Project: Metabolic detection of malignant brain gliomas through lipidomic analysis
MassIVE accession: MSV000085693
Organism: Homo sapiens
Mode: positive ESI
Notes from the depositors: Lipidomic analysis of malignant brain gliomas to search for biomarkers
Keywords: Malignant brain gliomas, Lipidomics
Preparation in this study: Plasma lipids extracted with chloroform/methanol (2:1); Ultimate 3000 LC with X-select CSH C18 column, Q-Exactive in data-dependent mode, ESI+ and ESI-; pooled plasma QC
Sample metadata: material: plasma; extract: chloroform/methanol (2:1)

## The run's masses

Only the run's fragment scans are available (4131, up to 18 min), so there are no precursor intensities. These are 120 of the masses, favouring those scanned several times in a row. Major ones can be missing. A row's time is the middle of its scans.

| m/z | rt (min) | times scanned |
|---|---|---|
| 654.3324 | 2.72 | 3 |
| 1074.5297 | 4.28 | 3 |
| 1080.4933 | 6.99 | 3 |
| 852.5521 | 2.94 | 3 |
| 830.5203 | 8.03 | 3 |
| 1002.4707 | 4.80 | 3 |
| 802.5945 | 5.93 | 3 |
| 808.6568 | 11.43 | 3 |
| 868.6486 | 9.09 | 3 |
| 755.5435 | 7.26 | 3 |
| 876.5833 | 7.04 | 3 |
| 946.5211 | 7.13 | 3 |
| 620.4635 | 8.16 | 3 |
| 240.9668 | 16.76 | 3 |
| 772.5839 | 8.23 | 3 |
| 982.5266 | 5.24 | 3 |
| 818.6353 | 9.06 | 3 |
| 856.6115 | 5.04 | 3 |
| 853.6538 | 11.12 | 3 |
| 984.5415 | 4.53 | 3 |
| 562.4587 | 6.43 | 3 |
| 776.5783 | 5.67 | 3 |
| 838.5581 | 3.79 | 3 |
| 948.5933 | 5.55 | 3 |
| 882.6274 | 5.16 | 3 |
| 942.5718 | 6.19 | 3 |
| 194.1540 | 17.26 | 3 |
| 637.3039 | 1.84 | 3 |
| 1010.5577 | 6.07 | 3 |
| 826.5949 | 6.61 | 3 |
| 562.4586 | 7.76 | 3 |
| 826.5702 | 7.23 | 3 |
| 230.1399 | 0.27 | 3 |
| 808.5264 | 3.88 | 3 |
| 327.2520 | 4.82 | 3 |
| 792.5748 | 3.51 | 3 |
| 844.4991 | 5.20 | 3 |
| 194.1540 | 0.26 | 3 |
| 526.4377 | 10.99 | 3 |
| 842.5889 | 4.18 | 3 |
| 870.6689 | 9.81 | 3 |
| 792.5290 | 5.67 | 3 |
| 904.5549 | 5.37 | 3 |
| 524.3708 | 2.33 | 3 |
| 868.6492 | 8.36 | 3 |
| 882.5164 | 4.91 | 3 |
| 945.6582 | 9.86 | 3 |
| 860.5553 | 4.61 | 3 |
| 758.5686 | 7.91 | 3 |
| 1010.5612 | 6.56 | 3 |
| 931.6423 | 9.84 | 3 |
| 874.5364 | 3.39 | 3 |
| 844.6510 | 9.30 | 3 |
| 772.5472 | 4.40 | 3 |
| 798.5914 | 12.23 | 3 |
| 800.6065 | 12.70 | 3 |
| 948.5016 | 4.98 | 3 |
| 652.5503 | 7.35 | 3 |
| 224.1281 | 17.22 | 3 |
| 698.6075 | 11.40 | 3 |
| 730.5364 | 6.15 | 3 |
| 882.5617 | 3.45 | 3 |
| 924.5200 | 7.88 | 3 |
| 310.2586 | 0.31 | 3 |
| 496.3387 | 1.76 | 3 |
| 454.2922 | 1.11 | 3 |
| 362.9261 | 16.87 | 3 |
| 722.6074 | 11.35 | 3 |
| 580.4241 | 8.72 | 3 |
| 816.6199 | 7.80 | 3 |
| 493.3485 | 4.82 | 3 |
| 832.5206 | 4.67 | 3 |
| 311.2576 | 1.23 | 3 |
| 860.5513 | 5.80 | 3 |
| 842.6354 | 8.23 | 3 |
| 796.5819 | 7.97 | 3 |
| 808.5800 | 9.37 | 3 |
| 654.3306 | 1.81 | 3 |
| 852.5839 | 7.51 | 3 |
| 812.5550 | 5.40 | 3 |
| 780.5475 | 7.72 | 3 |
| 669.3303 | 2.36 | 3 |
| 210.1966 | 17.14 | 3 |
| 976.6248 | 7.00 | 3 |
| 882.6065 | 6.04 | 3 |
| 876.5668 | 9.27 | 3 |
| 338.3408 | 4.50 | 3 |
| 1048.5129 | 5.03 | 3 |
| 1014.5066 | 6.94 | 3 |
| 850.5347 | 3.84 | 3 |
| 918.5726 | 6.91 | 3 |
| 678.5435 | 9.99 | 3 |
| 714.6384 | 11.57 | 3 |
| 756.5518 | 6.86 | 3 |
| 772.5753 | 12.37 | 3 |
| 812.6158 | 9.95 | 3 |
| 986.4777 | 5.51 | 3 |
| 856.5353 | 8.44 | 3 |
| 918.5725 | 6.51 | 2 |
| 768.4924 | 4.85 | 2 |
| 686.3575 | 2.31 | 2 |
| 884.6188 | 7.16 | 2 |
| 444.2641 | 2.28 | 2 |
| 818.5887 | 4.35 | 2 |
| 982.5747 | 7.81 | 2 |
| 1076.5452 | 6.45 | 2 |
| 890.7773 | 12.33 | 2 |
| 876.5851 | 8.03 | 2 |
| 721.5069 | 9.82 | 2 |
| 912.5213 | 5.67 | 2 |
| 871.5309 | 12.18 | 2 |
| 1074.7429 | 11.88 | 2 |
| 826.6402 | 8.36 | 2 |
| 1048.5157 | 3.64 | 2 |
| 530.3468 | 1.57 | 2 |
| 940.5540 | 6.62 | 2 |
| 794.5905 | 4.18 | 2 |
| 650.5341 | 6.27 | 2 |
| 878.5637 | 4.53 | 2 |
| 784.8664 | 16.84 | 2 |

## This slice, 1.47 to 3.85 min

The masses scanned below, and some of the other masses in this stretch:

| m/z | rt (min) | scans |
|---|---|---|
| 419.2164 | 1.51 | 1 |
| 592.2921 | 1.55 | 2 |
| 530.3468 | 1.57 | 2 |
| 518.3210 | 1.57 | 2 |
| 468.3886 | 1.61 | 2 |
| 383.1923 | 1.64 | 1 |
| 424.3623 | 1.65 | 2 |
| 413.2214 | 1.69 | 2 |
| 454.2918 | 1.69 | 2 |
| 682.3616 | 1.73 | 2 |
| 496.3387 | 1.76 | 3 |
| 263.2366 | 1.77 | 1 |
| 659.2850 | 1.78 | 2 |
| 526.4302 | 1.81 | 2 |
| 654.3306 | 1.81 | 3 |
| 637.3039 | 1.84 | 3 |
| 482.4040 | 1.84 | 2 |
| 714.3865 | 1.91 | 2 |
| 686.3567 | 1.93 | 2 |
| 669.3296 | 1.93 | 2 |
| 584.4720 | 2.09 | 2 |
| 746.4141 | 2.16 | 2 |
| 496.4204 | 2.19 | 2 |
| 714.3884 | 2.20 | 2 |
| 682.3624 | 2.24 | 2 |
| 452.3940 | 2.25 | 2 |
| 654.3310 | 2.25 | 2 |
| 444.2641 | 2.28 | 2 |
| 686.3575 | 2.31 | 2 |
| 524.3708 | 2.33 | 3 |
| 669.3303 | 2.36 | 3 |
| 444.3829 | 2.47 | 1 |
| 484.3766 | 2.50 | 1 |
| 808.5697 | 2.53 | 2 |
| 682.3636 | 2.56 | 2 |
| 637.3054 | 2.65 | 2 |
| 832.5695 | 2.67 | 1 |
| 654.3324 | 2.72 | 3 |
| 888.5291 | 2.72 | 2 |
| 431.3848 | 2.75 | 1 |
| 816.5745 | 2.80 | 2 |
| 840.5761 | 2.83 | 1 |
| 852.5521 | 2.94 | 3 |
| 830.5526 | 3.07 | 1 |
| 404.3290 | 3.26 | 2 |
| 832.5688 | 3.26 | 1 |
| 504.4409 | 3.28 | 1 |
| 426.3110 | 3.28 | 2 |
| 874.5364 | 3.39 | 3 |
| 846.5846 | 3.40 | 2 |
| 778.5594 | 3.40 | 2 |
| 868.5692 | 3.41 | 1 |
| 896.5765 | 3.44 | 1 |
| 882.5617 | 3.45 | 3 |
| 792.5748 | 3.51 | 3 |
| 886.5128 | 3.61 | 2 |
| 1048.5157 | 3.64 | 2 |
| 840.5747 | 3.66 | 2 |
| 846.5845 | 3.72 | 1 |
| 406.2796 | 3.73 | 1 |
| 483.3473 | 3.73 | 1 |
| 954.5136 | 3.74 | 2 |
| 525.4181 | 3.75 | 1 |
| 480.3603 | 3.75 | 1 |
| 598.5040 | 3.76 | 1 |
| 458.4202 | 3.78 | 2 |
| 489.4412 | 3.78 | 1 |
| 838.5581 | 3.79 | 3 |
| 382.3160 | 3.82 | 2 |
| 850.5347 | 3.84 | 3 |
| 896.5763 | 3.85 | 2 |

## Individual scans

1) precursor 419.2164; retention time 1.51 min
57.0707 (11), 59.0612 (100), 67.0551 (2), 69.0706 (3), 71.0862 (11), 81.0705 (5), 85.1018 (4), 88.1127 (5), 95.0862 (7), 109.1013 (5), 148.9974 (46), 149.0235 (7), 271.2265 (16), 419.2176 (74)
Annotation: Tentative composition C18H37NaO7P+.

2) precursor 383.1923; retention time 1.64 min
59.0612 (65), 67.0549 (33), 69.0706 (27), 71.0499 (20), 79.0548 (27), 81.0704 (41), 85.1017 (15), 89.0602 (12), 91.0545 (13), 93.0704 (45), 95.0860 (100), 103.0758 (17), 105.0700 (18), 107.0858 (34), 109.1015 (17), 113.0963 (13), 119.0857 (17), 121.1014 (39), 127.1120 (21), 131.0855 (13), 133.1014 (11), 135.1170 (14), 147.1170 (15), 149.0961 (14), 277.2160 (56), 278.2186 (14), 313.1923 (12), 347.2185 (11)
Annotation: Neutral losses: HCl to 347.2185. By mass alone: 147.1170 C11H15+, 135.1170 C10H15+, 133.1014 C10H13+, 131.0855 C10H11+, 121.1014 C9H13+, 119.0857 C9H11+, 109.1015 C8H13+, 107.0858 C8H11+, 105.0700 C8H9+, 95.0860 C7H11+, 93.0704 C7H9+, 91.0545 C7H7+, 89.0602 C4H9O2+, 85.1017 C6H13+, 81.0704 C6H9+, 79.0548 C6H7+, 71.0499 C4H7O+, 69.0706 C5H9+, 67.0549 C5H7+, 59.0612 C2H7N2+. Tentative formulas, best first: C17H27N4O6+, score 0.08.

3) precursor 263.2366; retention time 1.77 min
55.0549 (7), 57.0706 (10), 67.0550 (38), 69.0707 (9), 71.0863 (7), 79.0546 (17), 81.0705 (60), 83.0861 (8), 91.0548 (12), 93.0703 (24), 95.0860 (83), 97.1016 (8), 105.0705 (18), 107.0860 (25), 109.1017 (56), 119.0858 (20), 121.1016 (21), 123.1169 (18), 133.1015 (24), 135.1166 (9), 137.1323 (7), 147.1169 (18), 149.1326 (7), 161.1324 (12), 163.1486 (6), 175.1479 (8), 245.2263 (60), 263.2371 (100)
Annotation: The ion is C18H31O+. (p = 1.00). Class: Fatty Acyls.
Annotated peaks:
  55.0549: C4H7+
  57.0706: C4H9+
  67.0550: C5H7+
  69.0707: C5H9+
  71.0863: C5H11+
  79.0546: C6H7+
  81.0705: C6H9+
  83.0861: C6H11+
  91.0548: C7H7+
  93.0703: C7H9+
  95.0860: C7H11+
  97.1016: C7H13+
  105.0705: C8H9+
  107.0860: C8H11+
  109.1017: C8H13+
  119.0858: C9H11+
  121.1016: C9H13+
  123.1169: C9H15+
  133.1015: C10H13+
  135.1166: C10H15+
  137.1323: C10H17+
  147.1169: C11H15+
  149.1326: C11H17+
  161.1324: C12H17+
  163.1486: C12H19+
  175.1479: C13H19+ (C5H12O lost)
  245.2263: C18H29+ (H2O lost)
  263.2371: C18H31O+ (precursor)

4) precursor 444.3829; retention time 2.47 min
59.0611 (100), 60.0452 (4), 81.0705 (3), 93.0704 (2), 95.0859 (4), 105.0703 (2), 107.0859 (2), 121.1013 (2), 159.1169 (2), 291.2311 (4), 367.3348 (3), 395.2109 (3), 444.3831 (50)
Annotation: Tentative composition C29H50NO2+. This ion alone may not settle the call. Much of the strong signal is not assigned to this ion.

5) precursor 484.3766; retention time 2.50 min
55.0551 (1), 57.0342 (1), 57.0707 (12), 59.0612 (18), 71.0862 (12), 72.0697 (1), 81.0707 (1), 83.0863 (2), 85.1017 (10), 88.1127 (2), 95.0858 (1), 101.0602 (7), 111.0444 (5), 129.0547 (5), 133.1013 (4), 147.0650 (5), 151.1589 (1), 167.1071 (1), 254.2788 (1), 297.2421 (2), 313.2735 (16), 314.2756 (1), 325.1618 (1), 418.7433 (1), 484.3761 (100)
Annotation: By mass alone: 133.1013 C10H13+, 95.0858 C7H11+, 88.1127 C5H14N+, 85.1017 C6H13+, 83.0863 C6H11+, 81.0707 C6H9+, 71.0862 C5H11+, 59.0612 C2H7N2+, 57.0707 C4H9+.

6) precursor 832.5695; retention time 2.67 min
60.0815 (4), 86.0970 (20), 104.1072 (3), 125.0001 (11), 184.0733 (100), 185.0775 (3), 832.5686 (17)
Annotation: Tentative composition C44H83NO11P+. (p = 0.72). Class: Glycerophospholipids.
Annotated peaks:
  86.0970: C5H12N+
  125.0001: C2H6O4P+
  832.5686: C44H83NO11P+ (precursor)

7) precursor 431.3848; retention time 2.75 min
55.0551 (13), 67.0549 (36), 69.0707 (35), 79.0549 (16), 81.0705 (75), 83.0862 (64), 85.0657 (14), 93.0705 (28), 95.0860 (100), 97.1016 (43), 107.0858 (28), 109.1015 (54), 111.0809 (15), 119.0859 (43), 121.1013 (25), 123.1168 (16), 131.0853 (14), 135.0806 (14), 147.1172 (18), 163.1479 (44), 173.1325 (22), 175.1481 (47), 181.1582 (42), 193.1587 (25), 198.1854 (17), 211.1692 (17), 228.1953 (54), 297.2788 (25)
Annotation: C29H51O2+ fits the precursor's mass; [M+H]+ of C29H50O2. Structure not assigned.
Annotated peaks:
  55.0551: C4H7+
  67.0549: C5H7+
  69.0707: C5H9+
  79.0549: C6H7+
  81.0705: C6H9+
  83.0862: C6H11+
  85.0657: C5H9O+
  93.0705: C7H9+
  95.0860: C7H11+
  97.1016: C7H13+
  107.0858: C8H11+
  109.1015: C8H13+
  111.0809: C7H11O+
  119.0859: C9H11+
  121.1013: C9H13+
  123.1168: C9H15+
  131.0853: C10H11+
  135.0806: C9H11O+
  147.1172: C11H15+
  163.1479: C12H19+
  173.1325: C13H17+
  175.1481: C13H19+
  181.1582: C12H21O+
  193.1587: C13H21O+
  211.1692: C13H23O2+
  297.2788: C19H37O2+

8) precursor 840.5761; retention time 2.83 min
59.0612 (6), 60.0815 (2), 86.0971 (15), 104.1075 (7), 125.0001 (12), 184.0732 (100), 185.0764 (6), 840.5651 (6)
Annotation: By mass alone: 104.1075 C5H14NO+, 86.0971 C5H12N+, 59.0612 C2H7N2+.

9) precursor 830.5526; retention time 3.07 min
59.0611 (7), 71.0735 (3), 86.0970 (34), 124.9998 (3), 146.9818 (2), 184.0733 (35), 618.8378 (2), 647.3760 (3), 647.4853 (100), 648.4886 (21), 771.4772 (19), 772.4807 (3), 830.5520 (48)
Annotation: Likely the lipid PC 34:1;O3 (C42H82NO11P, [M+Na]+). (p = 0.77).
Annotated peaks:
  86.0970: C5H12N+
  771.4772: C39H73NaO11P+ (C3H9N lost)
  830.5520: C42H82NNaO11P+ (precursor)

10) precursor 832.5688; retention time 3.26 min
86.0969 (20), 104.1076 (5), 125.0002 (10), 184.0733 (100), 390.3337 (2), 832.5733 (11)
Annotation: Tentative composition C44H83NO11P+. (p = 0.72). Class: Glycerophospholipids.
Annotated peaks:
  86.0969: C5H12N+
  104.1076: C5H14NO+
  125.0002: C2H6O4P+
  832.5733: C44H83NO11P+ (precursor)

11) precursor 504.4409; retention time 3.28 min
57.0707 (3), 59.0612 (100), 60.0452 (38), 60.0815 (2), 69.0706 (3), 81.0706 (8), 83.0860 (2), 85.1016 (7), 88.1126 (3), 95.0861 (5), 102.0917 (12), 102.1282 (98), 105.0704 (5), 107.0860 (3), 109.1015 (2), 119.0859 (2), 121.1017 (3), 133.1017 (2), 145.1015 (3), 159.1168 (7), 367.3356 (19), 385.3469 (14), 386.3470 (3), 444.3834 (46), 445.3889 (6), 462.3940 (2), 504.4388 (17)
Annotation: By mass alone: 159.1168 C12H15+, 102.1282 C6H16N+, 95.0861 C7H11+, 85.1016 C6H13+, 81.0706 C6H9+, 60.0452 C2H6NO+, 59.0612 C2H7N2+.

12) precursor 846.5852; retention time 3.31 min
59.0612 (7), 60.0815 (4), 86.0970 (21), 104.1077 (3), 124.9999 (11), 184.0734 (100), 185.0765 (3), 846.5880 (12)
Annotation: Tentatively CCCCCCCCCCCCCCCCC(=O)OC(COC(=O)CCCCCCC1C(O)CC(=O)C1C=CC(O)CCCCC)COP(=O)([O-])OCC[N+](C)(C)C or a related isomer (C45H84NO11P, [M+H]+). (p = 0.51). Class: Glycerophospholipids.
Annotated peaks:
  60.0815: C3H10N+
  86.0970: C5H12N+
  124.9999: C2H6O4P+
  846.5880: C45H85NO11P+ (precursor)

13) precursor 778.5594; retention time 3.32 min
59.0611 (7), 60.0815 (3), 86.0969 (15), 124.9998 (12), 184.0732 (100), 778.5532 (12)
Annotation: Tentatively the lipid PC 33:1;O2 (C41H80NO10P, [M+H]+). (p = 0.56).
Annotated peaks:
  86.0969: C5H12N+
  124.9998: C2H6O4P+
  778.5532: C41H81NO10P+ (precursor)

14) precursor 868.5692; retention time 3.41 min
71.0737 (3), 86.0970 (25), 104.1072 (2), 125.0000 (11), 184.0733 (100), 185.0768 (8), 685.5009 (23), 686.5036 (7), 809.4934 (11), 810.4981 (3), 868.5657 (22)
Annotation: Comes out with scan 12, and together they fit one molecule, C45H84NO11P, as [M+H]+ there and [M+Na]+ here. That would make the ion C45H84NNaO11P+.
Annotated peaks:
  86.0970: C5H12N+
  809.4934: C42H75NaO11P+ (C3H9N lost)
  868.5657: C45H84NNaO11P+ (precursor)

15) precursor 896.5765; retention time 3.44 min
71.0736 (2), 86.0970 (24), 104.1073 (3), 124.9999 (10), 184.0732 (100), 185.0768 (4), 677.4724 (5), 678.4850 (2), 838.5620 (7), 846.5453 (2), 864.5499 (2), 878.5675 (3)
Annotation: Likely the lipid PC 44:11;O (C52H82NO9P, [M+H]+). (p = 0.83).
Annotated peaks:
  86.0970: C5H12N+
  124.9999: C2H6O4P+

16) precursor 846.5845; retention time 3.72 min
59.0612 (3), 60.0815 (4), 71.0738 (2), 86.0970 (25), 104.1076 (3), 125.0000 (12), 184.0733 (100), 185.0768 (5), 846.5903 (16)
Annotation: Tentatively CCCCCCCCCCCCCCCCC(=O)OC(COC(=O)CCCCCCC1C(O)CC(=O)C1C=CC(O)CCCCC)COP(=O)([O-])OCC[N+](C)(C)C or a related isomer (C45H84NO11P, [M+H]+). (p = 0.51). Class: Glycerophospholipids.
Annotated peaks:
  86.0970: C5H12N+
  125.0000: C2H6O4P+
  846.5903: C45H85NO11P+ (precursor)

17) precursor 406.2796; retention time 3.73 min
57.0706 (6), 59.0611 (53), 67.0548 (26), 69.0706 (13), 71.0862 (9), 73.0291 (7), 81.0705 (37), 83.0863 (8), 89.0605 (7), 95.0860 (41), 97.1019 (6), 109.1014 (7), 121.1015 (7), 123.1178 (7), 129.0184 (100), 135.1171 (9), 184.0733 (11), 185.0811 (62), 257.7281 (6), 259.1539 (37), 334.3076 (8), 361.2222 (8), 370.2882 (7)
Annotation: Tentatively CCCCCCOC(=O)C(O)(CC(=O)OCCCC)CC(=O)OCCCC or a related isomer (C20H36O7, [M+NH4]+). (p = 0.51).
Chance of each structure for C20H36O7 [M+NH4]+:
  0.23 CCCCCCOC(=O)C(O)(CC(=O)OCCCC)CC(=O)OCCCC
  0.07 CCCCCCOC(=O)CC(O)(CC(=O)OCCCC)C(=O)OCCCC (in silico)
  0.70 something else
Annotated peaks:
  57.0706: C4H9+
  67.0548: C5H7+
  69.0706: C5H9+
  71.0862: C5H11+
  73.0291: C3H5O2+
  81.0705: C6H9+
  83.0863: C6H11+
  89.0605: C4H9O2+
  95.0860: C7H11+
  97.1019: C7H13+
  109.1014: C8H13+
  121.1015: C9H13+
  123.1178: C9H15+
  129.0184: C5H5O4+
  135.1171: C10H15+
  185.0811: C9H13O4+
  259.1539: C13H23O5+
  361.2222: C18H33O7+ (C2H7N lost)

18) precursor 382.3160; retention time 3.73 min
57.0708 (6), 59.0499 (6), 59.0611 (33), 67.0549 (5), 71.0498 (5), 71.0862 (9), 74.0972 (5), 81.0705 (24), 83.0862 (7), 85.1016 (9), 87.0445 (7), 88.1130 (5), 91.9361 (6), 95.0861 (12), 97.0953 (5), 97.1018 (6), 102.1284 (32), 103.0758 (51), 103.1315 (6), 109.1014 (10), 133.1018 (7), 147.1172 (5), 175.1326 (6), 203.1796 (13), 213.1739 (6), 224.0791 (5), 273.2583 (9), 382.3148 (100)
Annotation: By mass alone: 147.1172 C11H15+, 133.1018 C10H13+, 109.1014 C8H13+, 102.1284 C6H16N+, 97.1018 C7H13+, 95.0861 C7H11+, 88.1130 C5H14N+, 87.0445 C4H7O2+, 85.1016 C6H13+, 83.0862 C6H11+, 81.0705 C6H9+, 74.0972 C4H12N+, 71.0862 C5H11+, 71.0498 C4H7O+, 67.0549 C5H7+, 59.0611 C2H7N2+, 59.0499 C3H7O+, 57.0708 C4H9+. Tentative formulas, best first: C20H40N5O2+, score 0.09.

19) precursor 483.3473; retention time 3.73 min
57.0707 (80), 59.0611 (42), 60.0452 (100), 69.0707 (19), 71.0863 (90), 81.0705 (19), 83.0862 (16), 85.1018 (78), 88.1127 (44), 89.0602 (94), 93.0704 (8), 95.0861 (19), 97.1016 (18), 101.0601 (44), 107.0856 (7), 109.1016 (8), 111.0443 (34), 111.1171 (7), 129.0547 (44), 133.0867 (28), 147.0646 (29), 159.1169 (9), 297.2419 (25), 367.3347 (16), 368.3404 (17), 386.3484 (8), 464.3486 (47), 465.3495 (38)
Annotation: By mass alone: 159.1169 C12H15+, 133.0867 C6H13O3+, 111.1171 C8H15+, 109.1016 C8H13+, 107.0856 C8H11+, 97.1016 C7H13+, 95.0861 C7H11+, 93.0704 C7H9+, 89.0602 C4H9O2+, 88.1127 C5H14N+, 85.1018 C6H13+, 83.0862 C6H11+, 81.0705 C6H9+, 71.0863 C5H11+, 69.0707 C5H9+, 60.0452 C2H6NO+, 59.0611 C2H7N2+, 57.0707 C4H9+.

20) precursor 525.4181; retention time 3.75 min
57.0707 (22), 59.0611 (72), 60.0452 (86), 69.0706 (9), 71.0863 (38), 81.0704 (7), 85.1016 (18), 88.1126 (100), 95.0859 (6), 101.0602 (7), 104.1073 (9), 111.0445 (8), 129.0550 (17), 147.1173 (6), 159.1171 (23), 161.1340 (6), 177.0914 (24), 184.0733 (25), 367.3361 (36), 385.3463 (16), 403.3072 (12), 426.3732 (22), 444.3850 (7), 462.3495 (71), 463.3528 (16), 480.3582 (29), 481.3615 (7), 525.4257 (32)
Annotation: By mass alone: 161.1340 C12H17+, 159.1171 C12H15+, 147.1173 C11H15+, 104.1073 C5H14NO+, 95.0859 C7H11+, 88.1126 C5H14N+, 85.1016 C6H13+, 81.0704 C6H9+, 71.0863 C5H11+, 69.0706 C5H9+, 60.0452 C2H6NO+, 59.0611 C2H7N2+, 57.0707 C4H9+.

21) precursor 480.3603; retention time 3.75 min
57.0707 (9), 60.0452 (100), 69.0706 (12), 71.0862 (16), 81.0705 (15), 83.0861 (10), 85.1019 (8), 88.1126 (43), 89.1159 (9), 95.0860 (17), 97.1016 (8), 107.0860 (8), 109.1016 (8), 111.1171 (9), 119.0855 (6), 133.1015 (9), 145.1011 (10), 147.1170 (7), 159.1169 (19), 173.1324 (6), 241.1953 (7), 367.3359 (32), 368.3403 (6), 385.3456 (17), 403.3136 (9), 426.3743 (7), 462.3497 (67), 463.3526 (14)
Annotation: Tentative formulas, best first: C28H51NO3P+, score 0.84; C30H46N3O2+, score 0.11. The first would be C28H50NO3P as [M+H]+. Under C28H51NO3P+: fragment formulas: 367.3359 C27H43+, 241.1953 C18H25+, 173.1324 C13H17+, 159.1169 C12H15+, 147.1170 C11H15+, 145.1011 C11H13+, 133.1015 C10H13+, 119.0855 C9H11+, 111.1171 C8H15+, 109.1016 C8H13+, 107.0860 C8H11+, 97.1016 C7H13+, 95.0860 C7H11+, 88.1126 C5H14N+, 85.1019 C6H13+, 83.0861 C6H11+, 81.0705 C6H9+, 71.0862 C5H11+, 69.0706 C5H9+, 57.0707 C4H9+.

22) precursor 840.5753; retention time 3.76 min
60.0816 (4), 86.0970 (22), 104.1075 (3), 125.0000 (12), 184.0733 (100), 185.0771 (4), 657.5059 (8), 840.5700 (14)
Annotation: Tentative composition C44H84NNaO10P+. (p = 0.87). Class: Glycerophospholipids. This ion alone may not settle the call.
Annotated peaks:
  60.0816: C3H10N+
  86.0970: C5H12N+
  840.5700: C44H84NNaO10P+ (precursor)

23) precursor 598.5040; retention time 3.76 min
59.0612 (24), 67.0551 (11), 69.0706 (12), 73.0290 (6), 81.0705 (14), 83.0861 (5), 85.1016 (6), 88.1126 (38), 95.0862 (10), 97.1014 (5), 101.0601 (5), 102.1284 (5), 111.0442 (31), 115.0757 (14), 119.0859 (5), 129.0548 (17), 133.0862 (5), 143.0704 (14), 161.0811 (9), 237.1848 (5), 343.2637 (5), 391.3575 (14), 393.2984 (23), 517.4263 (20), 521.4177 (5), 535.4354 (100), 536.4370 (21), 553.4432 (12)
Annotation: Tentative composition C35H68NO6+. (p = 0.50).
Annotated peaks:
  67.0551: C5H7+
  69.0706: C5H9+
  73.0290: C3H5O2+
  81.0705: C6H9+
  83.0861: C6H11+
  85.1016: C6H13+
  95.0862: C7H11+
  97.1014: C7H13+
  101.0601: C5H9O2+
  111.0442: C6H7O2+
  115.0757: C6H11O2+
  119.0859: C9H11+
  129.0548: C6H9O3+
  143.0704: C7H11O3+
  161.0811: C7H13O4+
  237.1848: C15H25O2+
  391.3575: C26H47O2+
  517.4263: C33H57O4+
  535.4354: C33H59O5+

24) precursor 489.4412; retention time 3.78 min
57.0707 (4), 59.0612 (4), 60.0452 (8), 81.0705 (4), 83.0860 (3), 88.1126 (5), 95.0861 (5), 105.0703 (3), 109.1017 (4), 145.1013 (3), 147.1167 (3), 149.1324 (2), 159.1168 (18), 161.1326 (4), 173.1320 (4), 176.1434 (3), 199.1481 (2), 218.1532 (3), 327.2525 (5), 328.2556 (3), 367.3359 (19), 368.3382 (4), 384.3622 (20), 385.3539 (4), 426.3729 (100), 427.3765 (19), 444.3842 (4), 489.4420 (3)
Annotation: By mass alone: 159.1168 C12H15+, 95.0861 C7H11+, 88.1126 C5H14N+, 60.0452 C2H6NO+. Tentative formulas, best first: C31H57N2O2+, score 0.43.

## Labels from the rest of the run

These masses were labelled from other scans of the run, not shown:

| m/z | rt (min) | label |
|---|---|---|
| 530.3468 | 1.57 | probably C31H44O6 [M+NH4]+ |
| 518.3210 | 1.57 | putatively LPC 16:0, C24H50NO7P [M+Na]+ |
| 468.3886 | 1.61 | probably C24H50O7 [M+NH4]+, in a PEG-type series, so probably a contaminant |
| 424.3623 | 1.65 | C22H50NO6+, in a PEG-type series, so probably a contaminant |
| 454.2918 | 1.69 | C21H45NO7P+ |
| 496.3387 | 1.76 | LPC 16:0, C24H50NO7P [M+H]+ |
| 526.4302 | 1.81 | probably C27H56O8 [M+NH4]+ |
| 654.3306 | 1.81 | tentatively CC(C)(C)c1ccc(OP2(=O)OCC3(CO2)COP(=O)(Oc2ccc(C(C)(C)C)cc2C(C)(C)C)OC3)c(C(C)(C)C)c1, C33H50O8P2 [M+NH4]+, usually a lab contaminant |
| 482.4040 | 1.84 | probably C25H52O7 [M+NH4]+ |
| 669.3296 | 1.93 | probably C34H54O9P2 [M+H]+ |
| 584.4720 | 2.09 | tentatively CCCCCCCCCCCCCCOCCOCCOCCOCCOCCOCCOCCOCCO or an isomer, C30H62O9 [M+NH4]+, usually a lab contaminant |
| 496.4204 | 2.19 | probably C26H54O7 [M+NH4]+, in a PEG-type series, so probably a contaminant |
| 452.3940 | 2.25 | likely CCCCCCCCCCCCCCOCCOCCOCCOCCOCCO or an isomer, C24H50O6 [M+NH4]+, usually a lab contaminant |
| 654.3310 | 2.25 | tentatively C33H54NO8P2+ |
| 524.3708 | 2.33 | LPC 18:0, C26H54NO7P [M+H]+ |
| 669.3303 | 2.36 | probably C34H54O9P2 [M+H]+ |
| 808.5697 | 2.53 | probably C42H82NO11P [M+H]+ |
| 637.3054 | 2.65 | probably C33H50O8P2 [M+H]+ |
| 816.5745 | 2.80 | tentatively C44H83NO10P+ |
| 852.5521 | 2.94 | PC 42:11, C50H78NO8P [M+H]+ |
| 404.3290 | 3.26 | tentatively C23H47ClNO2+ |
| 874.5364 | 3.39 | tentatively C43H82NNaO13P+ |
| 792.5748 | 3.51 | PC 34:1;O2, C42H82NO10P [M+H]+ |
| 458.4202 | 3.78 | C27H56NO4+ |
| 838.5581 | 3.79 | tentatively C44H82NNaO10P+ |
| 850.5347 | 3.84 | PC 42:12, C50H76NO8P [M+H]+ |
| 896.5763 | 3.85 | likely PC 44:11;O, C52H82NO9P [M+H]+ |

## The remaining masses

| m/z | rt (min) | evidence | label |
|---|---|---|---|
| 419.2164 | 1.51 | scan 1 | tentatively C18H37NaO7P+ |
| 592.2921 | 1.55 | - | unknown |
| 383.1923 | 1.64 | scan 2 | unknown |
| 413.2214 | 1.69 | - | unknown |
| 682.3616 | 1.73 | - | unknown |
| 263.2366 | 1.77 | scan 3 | C18H31O+ |
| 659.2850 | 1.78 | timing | probably [M+Na]+ of the molecule that gives 654.3306 (C33H50O8P2), usually a lab contaminant |
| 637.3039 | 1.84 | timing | probably [M+H]+ of the molecule that gives 654.3306 (C33H50O8P2), usually a lab contaminant |
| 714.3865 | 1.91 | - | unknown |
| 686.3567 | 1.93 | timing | probably [M+NH4]+ of the molecule that gives 669.3296 (C34H54O9P2) |
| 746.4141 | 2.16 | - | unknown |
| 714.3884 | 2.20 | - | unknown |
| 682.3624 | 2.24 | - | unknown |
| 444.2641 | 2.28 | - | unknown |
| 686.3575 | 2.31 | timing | probably [M+NH4]+ of the molecule that gives 669.3303 (C34H54O9P2) |
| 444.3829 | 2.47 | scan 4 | tentatively C29H50NO2+ (the spectrum may be mixed) |
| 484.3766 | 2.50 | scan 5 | unknown |
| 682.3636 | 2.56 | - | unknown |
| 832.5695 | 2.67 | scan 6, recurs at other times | tentatively C44H83NO11P+ (perhaps background, or a peak's tail) |
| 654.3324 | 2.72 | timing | probably [M+NH4]+ of the molecule that gives 637.3054 (C33H50O8P2) |
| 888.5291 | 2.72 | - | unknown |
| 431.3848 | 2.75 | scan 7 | probably C29H50O2 [M+H]+ |
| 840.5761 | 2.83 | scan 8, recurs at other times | unknown (perhaps background, or a peak's tail) |
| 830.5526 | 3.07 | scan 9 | likely PC 34:1;O3, C42H82NO11P [M+Na]+ |
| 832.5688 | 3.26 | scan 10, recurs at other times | tentatively C44H83NO11P+ (perhaps background, or a peak's tail) |
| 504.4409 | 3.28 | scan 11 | unknown |
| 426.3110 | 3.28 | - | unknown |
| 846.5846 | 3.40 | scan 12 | tentatively CCCCCCCCCCCCCCCCC(=O)OC(COC(=O)CCCCCCC1C(O)CC(=O)C1C=CC(O)CCCCC)COP(=O)([O-])OCC[N+](C)(C)C or an isomer, C45H84NO11P [M+H]+ |
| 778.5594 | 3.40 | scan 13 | tentatively PC 33:1;O2, C41H80NO10P [M+H]+ |
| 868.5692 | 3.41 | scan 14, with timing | probably [M+Na]+ of the molecule that gives 846.5846 (C45H84NO11P) |
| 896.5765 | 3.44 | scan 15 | likely PC 44:11;O, C52H82NO9P [M+H]+ |
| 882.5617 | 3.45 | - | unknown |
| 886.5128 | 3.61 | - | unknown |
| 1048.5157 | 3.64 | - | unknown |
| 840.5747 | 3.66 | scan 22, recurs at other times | tentatively C44H84NNaO10P+ (perhaps background, or a peak's tail) |
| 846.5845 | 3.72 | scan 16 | tentatively CCCCCCCCCCCCCCCCC(=O)OC(COC(=O)CCCCCCC1C(O)CC(=O)C1C=CC(O)CCCCC)COP(=O)([O-])OCC[N+](C)(C)C or an isomer, C45H84NO11P [M+H]+ |
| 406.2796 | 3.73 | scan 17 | tentatively CCCCCCOC(=O)C(O)(CC(=O)OCCCC)CC(=O)OCCCC or an isomer, C20H36O7 [M+NH4]+, usually a lab contaminant |
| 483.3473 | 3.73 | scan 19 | unknown |
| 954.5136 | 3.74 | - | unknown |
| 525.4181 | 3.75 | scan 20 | unknown |
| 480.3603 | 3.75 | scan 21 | unknown |
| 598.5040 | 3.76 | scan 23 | tentatively C35H68NO6+ |
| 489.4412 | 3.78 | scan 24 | unknown |
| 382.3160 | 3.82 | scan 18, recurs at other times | unknown (perhaps background, or a peak's tail) |

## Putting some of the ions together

- At 1.81 min, 3 masses probably come from one molecule, tentatively CC(C)(C)c1ccc(OP2(=O)OCC3(CO2)COP(=O)(Oc2ccc(C(C)(C)C)cc2C(C)(C)C)OC3)c(C(C)(C)C)c1 (C33H50O8P2), usually a lab contaminant: 654.3306 [M+NH4]+, 637.3039 [M+H]+ and 659.2850 [M+Na]+.
- At 1.93 min, 2 masses probably come from one molecule, C34H54O9P2: 669.3296 [M+H]+ and 686.3567 [M+NH4]+.
- At 2.36 min, 2 masses probably come from one molecule, C34H54O9P2: 669.3303 [M+H]+ and 686.3575 [M+NH4]+.
- At 2.65 min, 2 masses probably come from one molecule, C33H50O8P2: 637.3054 [M+H]+ and 654.3324 [M+NH4]+.
- At 3.40 min, 2 masses probably come from one molecule, tentatively CCCCCCCCCCCCCCCCC(=O)OC(COC(=O)CCCCCCC1C(O)CC(=O)C1C=CC(O)CCCCC)COP(=O)([O-])OCC[N+](C)(C)C or an isomer (C45H84NO11P): 846.5846 [M+H]+ and 868.5692 [M+Na]+.